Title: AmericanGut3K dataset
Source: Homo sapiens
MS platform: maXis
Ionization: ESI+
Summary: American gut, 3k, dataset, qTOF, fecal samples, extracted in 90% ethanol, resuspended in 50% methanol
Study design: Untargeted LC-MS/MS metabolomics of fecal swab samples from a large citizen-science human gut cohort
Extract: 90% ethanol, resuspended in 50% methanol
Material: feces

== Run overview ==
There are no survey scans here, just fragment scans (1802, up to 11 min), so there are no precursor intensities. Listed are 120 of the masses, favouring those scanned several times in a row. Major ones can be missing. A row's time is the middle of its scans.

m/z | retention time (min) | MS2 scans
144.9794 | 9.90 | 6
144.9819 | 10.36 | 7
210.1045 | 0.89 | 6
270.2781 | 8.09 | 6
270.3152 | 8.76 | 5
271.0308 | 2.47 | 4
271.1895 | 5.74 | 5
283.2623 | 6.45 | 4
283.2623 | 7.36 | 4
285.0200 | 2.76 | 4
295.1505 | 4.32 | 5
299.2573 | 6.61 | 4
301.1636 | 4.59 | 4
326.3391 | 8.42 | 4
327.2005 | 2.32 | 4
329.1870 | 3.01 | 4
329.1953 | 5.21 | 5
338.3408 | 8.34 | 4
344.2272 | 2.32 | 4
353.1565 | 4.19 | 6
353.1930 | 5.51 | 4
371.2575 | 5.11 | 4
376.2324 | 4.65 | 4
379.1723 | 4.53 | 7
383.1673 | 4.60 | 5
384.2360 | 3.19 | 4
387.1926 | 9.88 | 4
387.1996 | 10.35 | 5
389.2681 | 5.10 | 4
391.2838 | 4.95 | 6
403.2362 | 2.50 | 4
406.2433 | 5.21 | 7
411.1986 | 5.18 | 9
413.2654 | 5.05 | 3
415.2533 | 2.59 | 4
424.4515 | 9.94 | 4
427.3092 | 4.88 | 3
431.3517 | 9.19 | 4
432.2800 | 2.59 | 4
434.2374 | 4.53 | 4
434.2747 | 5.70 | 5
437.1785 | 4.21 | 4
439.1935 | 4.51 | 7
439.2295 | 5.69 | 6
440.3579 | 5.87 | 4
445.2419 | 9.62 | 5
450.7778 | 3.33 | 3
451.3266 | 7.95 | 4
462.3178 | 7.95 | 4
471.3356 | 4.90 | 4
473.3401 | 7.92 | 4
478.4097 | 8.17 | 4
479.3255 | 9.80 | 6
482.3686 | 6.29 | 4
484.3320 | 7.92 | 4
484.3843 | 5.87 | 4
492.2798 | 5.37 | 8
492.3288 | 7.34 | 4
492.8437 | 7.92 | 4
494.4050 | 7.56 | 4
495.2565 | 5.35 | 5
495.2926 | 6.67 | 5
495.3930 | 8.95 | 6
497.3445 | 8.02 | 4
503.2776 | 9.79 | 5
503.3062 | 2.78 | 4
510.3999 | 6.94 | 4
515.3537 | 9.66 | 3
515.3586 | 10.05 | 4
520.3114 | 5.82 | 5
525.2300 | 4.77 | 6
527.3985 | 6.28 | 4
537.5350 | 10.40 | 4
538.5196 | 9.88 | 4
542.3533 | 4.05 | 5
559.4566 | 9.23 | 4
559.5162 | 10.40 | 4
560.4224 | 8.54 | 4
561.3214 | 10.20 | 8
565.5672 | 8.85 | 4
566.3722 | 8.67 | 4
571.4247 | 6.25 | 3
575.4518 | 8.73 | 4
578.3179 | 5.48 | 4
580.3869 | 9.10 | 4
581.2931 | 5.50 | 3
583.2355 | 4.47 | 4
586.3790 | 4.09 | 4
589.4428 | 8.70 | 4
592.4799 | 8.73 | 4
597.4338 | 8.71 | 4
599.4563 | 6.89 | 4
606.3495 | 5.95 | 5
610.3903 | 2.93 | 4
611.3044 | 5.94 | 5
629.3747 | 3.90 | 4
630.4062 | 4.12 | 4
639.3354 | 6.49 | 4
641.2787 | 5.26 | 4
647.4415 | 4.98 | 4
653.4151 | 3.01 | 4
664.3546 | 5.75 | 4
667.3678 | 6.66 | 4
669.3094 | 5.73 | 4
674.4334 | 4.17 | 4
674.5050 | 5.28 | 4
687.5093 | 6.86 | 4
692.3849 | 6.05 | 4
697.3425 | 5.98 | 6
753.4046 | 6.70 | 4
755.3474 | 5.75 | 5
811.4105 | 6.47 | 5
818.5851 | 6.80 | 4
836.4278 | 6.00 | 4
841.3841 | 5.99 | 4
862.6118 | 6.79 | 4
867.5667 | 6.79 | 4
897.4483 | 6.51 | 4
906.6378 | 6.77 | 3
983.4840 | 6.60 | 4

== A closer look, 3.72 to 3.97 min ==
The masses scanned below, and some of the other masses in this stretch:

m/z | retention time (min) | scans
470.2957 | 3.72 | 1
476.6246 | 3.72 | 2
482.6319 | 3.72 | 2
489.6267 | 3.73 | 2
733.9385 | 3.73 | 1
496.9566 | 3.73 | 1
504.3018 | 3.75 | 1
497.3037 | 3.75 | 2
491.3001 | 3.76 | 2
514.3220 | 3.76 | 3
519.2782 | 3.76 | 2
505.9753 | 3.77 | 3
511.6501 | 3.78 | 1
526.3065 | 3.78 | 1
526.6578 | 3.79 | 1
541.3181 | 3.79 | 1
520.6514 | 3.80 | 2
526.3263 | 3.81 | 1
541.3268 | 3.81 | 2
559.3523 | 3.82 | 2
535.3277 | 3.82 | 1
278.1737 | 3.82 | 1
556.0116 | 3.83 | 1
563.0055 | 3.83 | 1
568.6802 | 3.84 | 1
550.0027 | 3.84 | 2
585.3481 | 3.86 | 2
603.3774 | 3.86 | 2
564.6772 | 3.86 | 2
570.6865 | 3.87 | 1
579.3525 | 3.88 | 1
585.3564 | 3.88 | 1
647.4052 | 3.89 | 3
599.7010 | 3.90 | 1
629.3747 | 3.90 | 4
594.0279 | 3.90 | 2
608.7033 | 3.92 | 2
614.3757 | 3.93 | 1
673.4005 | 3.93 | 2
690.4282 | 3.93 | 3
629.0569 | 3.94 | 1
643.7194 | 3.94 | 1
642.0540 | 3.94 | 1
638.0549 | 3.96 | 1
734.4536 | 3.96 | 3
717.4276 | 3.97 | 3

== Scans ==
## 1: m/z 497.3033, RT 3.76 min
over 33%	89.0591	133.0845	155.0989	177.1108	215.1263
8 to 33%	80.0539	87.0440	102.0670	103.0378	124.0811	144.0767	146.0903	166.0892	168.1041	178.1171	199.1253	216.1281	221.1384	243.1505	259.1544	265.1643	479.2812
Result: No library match. No confident formula. Small ions: 103.0378 C4H7O3+, 89.0591 C4H9O2+, 87.0440 C4H7O2+. Commonly read as 89.0591 (polyethylene glycol unit), though other structures fit.

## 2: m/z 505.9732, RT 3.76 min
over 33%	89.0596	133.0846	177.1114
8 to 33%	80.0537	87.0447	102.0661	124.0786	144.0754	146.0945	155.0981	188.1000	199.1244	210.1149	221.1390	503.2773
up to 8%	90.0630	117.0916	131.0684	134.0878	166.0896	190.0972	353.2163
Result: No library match. No confident formula. Small ions: 144.0754 C5H10N3O2+, 89.0596 C4H9O2+, 87.0447 C4H7O2+. Commonly read as 89.0596 (polyethylene glycol unit), though other structures fit.

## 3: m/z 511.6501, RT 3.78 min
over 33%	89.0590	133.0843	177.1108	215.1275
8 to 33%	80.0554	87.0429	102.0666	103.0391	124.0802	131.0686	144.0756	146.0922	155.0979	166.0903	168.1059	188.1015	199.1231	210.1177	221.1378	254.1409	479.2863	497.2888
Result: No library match. No confident formula. Small ions: 144.0756 C5H10N3O2+, 103.0391 C4H7O3+, 89.0590 C4H9O2+, 87.0429 C4H7O2+. Commonly read as 89.0590 (polyethylene glycol unit), though other structures fit.

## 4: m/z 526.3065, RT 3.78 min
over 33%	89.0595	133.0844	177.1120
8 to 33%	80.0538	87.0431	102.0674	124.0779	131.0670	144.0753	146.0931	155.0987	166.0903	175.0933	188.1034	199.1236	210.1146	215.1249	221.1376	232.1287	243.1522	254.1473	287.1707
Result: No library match. No confident formula. Small ions: 89.0595 C4H9O2+, 87.0431 C4H7O2+. Commonly read as 89.0595 (polyethylene glycol unit), though other structures fit.

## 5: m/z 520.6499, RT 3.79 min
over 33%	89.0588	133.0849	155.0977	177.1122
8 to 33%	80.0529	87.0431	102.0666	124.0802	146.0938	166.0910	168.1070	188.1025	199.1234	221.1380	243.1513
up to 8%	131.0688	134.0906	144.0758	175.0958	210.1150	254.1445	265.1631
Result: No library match. No confident formula. Small ions: 144.0758 C5H10N3O2+, 89.0588 C4H9O2+, 87.0431 C4H7O2+. Commonly read as 89.0588 (polyethylene glycol unit), though other structures fit.

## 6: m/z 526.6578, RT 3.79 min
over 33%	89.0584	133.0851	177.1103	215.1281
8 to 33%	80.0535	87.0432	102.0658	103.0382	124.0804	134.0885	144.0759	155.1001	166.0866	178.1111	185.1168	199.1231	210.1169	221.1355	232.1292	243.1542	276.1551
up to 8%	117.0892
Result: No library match. No confident formula. Small ions: 144.0759 C5H10N3O2+, 103.0382 C4H7O3+, 87.0432 C4H7O2+.

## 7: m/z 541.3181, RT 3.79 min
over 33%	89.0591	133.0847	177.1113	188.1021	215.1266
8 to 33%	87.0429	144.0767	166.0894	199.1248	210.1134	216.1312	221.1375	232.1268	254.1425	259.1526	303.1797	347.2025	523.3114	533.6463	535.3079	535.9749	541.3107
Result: Best ion formula, uncertain: C25H49O12+. (p = 0.71).
Ranked candidates for C25H48O12 [M+H]+: O=C(O)CCCCCCCC(=O)OCCOCCOCCOCCOCCOCCOCCOCCO (in silico): 17%; other: 83%
Annotated peaks: 87.0429: C4H7O2+; 89.0591: C4H9O2+; 133.0847: C6H13O3+; 215.1266: C11H19O4+; 221.1375: C10H21O5+; 259.1526: C13H23O5+; 303.1797: C15H27O6+; 523.3114: C25H47O11+ (loss of H2O)

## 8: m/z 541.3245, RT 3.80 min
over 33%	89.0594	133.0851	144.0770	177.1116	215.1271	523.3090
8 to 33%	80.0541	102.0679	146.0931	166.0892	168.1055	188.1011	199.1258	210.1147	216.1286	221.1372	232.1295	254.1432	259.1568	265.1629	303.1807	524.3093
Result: Ion C25H49O12+, likely [M+H]+ of C25H48O12; structure open. A better scan would help confirm this. (p = 0.78).
Ranked candidates for C25H48O12 [M+H]+: O=C(O)CCCCCCCC(=O)OCCOCCOCCOCCOCCOCCOCCOCCO (in silico): 14%; other: 86%
Annotated peaks: 89.0594: C4H9O2+; 133.0851: C6H13O3+; 215.1271: C11H19O4+; 221.1372: C10H21O5+; 265.1629: C12H25O6+; 303.1807: C15H27O6+; 523.3090: C25H47O11+ (loss of H2O)

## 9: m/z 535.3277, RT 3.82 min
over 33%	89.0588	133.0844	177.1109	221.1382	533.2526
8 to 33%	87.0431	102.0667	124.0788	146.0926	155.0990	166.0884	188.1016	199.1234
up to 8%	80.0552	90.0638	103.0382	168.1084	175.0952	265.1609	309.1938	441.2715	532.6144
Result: Best ion formula, uncertain: C30H47O8+. A better scan would help confirm this. (p = 0.78).
Annotated peaks: 87.0431: C4H7O2+; 103.0382: C4H7O3+; 175.0952: C8H15O4+

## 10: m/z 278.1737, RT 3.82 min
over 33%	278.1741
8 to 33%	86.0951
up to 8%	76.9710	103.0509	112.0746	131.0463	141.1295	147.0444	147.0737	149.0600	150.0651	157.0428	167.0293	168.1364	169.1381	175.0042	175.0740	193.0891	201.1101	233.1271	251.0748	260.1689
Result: Best ion formula, uncertain: C16H24NO3+.

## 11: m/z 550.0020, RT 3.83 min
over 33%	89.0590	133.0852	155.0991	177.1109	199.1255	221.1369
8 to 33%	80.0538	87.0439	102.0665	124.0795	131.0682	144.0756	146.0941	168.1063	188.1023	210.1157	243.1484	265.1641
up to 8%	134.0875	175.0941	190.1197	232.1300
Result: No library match. No confident formula. Small ions: 144.0756 C5H10N3O2+, 89.0590 C4H9O2+, 87.0439 C4H7O2+. Commonly read as 89.0590 (polyethylene glycol unit), though other structures fit.

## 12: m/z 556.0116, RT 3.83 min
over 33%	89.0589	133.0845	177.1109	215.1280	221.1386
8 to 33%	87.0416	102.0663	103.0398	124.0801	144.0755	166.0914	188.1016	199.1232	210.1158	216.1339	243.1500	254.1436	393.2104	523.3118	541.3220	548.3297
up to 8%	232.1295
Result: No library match. No confident formula. Small ions: 144.0755 C5H10N3O2+, 103.0398 C4H7O3+, 89.0589 C4H9O2+. Commonly read as 89.0589 (polyethylene glycol unit), though other structures fit.

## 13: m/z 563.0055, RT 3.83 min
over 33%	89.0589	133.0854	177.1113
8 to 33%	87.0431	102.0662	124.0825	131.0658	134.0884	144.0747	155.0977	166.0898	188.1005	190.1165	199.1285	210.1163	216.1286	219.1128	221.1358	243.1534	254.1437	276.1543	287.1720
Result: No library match. No confident formula. Small ions: 89.0589 C4H9O2+, 87.0431 C4H7O2+. Commonly read as 89.0589 (polyethylene glycol unit), though other structures fit.

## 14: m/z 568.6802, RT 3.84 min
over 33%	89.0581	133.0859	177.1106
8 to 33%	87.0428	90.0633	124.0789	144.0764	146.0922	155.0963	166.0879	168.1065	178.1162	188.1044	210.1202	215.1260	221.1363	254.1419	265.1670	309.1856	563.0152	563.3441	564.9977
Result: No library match. No confident formula. Small ions: 133.0859 C6H13O3+, 87.0428 C4H7O2+. Commonly read as 133.0859 (polyethylene glycol unit), though other structures fit.

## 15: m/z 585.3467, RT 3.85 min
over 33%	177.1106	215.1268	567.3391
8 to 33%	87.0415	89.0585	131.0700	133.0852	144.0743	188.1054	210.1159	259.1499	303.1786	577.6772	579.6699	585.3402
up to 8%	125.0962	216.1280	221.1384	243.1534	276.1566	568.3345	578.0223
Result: Ion C27H53O13+, likely [M+H]+ of C27H52O13; structure open. (p = 0.76).
Ranked candidates for C27H52O13 [M+H]+: O=C(O)CCCCCCCC(=O)OCCOCCOCCOCCOCCOCCOCCOCCOCCO (in silico): 10%; C#CCOCCOCCOCCOCCOCCOCCOCCOCCOCCOCCOCCOCCO: 6%; other: 84%
Annotated peaks: 89.0585: C4H9O2+; 125.0962: C8H13O+; 131.0700: C6H11O3+; 133.0852: C6H13O3+; 215.1268: C11H19O4+; 221.1384: C10H21O5+; 303.1786: C15H27O6+; 567.3391: C27H51O12+ (loss of H2O); 585.3402: C27H53O13+ (precursor)

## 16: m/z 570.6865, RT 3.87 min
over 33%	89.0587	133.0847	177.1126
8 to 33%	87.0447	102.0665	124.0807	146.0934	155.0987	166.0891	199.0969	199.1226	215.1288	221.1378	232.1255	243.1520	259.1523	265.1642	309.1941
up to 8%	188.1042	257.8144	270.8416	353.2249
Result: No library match. No confident formula. Small ions: 89.0587 C4H9O2+, 87.0447 C4H7O2+. Commonly read as 89.0587 (polyethylene glycol unit), though other structures fit.

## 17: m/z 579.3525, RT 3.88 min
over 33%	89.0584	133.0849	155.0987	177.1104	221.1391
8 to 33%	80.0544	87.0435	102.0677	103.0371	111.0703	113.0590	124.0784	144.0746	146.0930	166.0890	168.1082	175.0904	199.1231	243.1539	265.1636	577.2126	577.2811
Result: Best ion formula, uncertain: C32H51O9+. A better scan would help confirm this.

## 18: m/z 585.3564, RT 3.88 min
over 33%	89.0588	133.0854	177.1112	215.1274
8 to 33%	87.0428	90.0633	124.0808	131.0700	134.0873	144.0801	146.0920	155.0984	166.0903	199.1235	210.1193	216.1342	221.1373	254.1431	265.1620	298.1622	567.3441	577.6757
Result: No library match. No confident formula. Mass differences fit H2O to 567.3441. Small ions: 144.0801 C10H10N+, 89.0588 C4H9O2+. Commonly read as 89.0588 (polyethylene glycol unit), though other structures fit.

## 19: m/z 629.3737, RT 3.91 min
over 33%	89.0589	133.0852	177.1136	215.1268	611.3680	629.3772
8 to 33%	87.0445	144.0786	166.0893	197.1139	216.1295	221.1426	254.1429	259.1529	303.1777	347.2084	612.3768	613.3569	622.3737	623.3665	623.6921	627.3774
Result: Best ion formula, uncertain: C29H57O14+. A better scan would help confirm this.

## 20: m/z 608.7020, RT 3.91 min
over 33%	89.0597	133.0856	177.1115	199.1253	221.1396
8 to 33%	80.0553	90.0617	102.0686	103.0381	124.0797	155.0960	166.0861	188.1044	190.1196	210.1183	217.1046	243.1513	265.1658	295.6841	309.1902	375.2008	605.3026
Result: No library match. No confident formula. Small ions: 103.0381 C4H7O3+, 89.0597 C4H9O2+. Commonly read as 89.0597 (polyethylene glycol unit), though other structures fit.

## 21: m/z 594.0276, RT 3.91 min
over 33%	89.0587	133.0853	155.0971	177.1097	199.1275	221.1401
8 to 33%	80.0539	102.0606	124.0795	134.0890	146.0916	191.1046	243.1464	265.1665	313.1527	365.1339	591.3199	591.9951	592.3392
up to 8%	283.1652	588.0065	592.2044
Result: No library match. No confident formula. Small ions: 146.0916 C5H12N3O2+, 89.0587 C4H9O2+. Commonly read as 89.0587 (polyethylene glycol unit), though other structures fit.

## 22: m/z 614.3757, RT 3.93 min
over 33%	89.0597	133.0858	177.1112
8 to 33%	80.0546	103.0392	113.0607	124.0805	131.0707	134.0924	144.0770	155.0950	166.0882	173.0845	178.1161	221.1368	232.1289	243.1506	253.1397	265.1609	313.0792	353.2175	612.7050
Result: Best ion formula, uncertain: C28H56NO13+. A better scan would help confirm this. (p = 0.81).
Annotated peaks: 89.0597: C4H9O2+; 103.0392: C4H7O3+; 131.0707: C6H11O3+; 133.0858: C6H13O3+; 221.1368: C10H21O5+; 313.0792: C13H15NO8+•; 353.2175: C16H33O8+

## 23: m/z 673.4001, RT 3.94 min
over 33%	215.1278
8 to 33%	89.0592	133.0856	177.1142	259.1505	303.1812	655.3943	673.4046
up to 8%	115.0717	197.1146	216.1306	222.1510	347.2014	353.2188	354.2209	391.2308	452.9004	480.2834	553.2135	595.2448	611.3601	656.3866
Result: Best ion formula, uncertain: C31H61O15+. A better scan would help confirm this. (p = 0.80).
Annotated peaks: 89.0592: C4H9O2+; 133.0856: C6H13O3+; 215.1278: C11H19O4+; 303.1812: C15H27O6+; 347.2014: C24H27O2+; 391.2308: C19H35O8+; 611.3601: C29H55O13+ (loss of C2H6O2); 673.4046: C31H61O15+ (precursor)

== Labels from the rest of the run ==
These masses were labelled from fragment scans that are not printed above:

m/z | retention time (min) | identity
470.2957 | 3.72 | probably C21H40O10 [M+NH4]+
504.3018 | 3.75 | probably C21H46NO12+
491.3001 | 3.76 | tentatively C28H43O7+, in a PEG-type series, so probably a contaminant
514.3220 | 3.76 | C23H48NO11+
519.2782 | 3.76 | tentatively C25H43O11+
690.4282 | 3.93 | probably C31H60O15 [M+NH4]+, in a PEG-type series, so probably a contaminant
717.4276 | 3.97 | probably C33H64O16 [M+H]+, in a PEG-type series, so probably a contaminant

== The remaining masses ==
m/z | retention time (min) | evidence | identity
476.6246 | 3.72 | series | probably an ethoxylated polymer, in a series with steps of C2H4O
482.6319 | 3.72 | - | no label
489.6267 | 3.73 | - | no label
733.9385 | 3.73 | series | probably an ethoxylated polymer, in a series with steps of C2H4O
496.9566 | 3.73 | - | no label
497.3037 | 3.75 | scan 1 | no label
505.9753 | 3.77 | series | probably an ethoxylated polymer, in a series with steps of C2H4O
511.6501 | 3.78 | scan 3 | no label
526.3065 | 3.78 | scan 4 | no label
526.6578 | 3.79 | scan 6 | no label
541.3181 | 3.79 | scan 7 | tentatively C25H49O12+, in a PEG-type series, so probably a contaminant
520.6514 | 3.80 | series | probably an ethoxylated polymer, in a series with steps of C2H4O
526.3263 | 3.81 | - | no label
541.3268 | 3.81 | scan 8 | probably C25H48O12 [M+H]+
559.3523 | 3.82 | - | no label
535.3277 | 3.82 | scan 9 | tentatively C30H47O8+, in a PEG-type series, so probably a contaminant
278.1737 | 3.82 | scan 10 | tentatively C16H24NO3+
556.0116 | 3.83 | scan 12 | no label
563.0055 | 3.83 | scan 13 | no label
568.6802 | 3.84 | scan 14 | no label
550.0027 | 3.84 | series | probably an ethoxylated polymer, in a series with steps of C2H4O
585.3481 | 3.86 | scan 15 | probably C27H52O13 [M+H]+, in a PEG-type series, so probably a contaminant
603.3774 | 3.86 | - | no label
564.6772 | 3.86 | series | probably an ethoxylated polymer, in a series with steps of C2H4O
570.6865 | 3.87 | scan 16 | no label
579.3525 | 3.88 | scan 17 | tentatively C32H51O9+, in a PEG-type series, so probably a contaminant
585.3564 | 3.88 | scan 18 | no label
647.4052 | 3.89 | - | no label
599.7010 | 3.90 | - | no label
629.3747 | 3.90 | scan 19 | tentatively C29H57O14+, in a PEG-type series, so probably a contaminant
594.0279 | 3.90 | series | probably an ethoxylated polymer, in a series with steps of C2H4O
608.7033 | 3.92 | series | probably an ethoxylated polymer, in a series with steps of C2H4O
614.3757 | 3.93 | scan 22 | tentatively C28H56NO13+
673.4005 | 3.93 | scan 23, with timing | probably [M+H]+ of the molecule that gives 690.4282 (C31H60O15), in a PEG-type series, so probably a contaminant
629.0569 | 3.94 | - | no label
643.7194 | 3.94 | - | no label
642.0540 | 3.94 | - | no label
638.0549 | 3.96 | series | probably an ethoxylated polymer, in a series with steps of C2H4O
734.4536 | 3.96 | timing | probably [M+NH4]+ of the molecule that gives 717.4276 (C33H64O16), in a PEG-type series, so probably a contaminant

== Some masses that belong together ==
- At 3.93 min, 2 masses probably come from one molecule, C31H60O15, in a PEG-type series, so probably a contaminant: 690.4282 [M+NH4]+ and 673.4005 [M+H]+.
- At 3.97 min, 2 masses probably come from one molecule, C33H64O16, in a PEG-type series, so probably a contaminant: 717.4276 [M+H]+ and 734.4536 [M+NH4]+.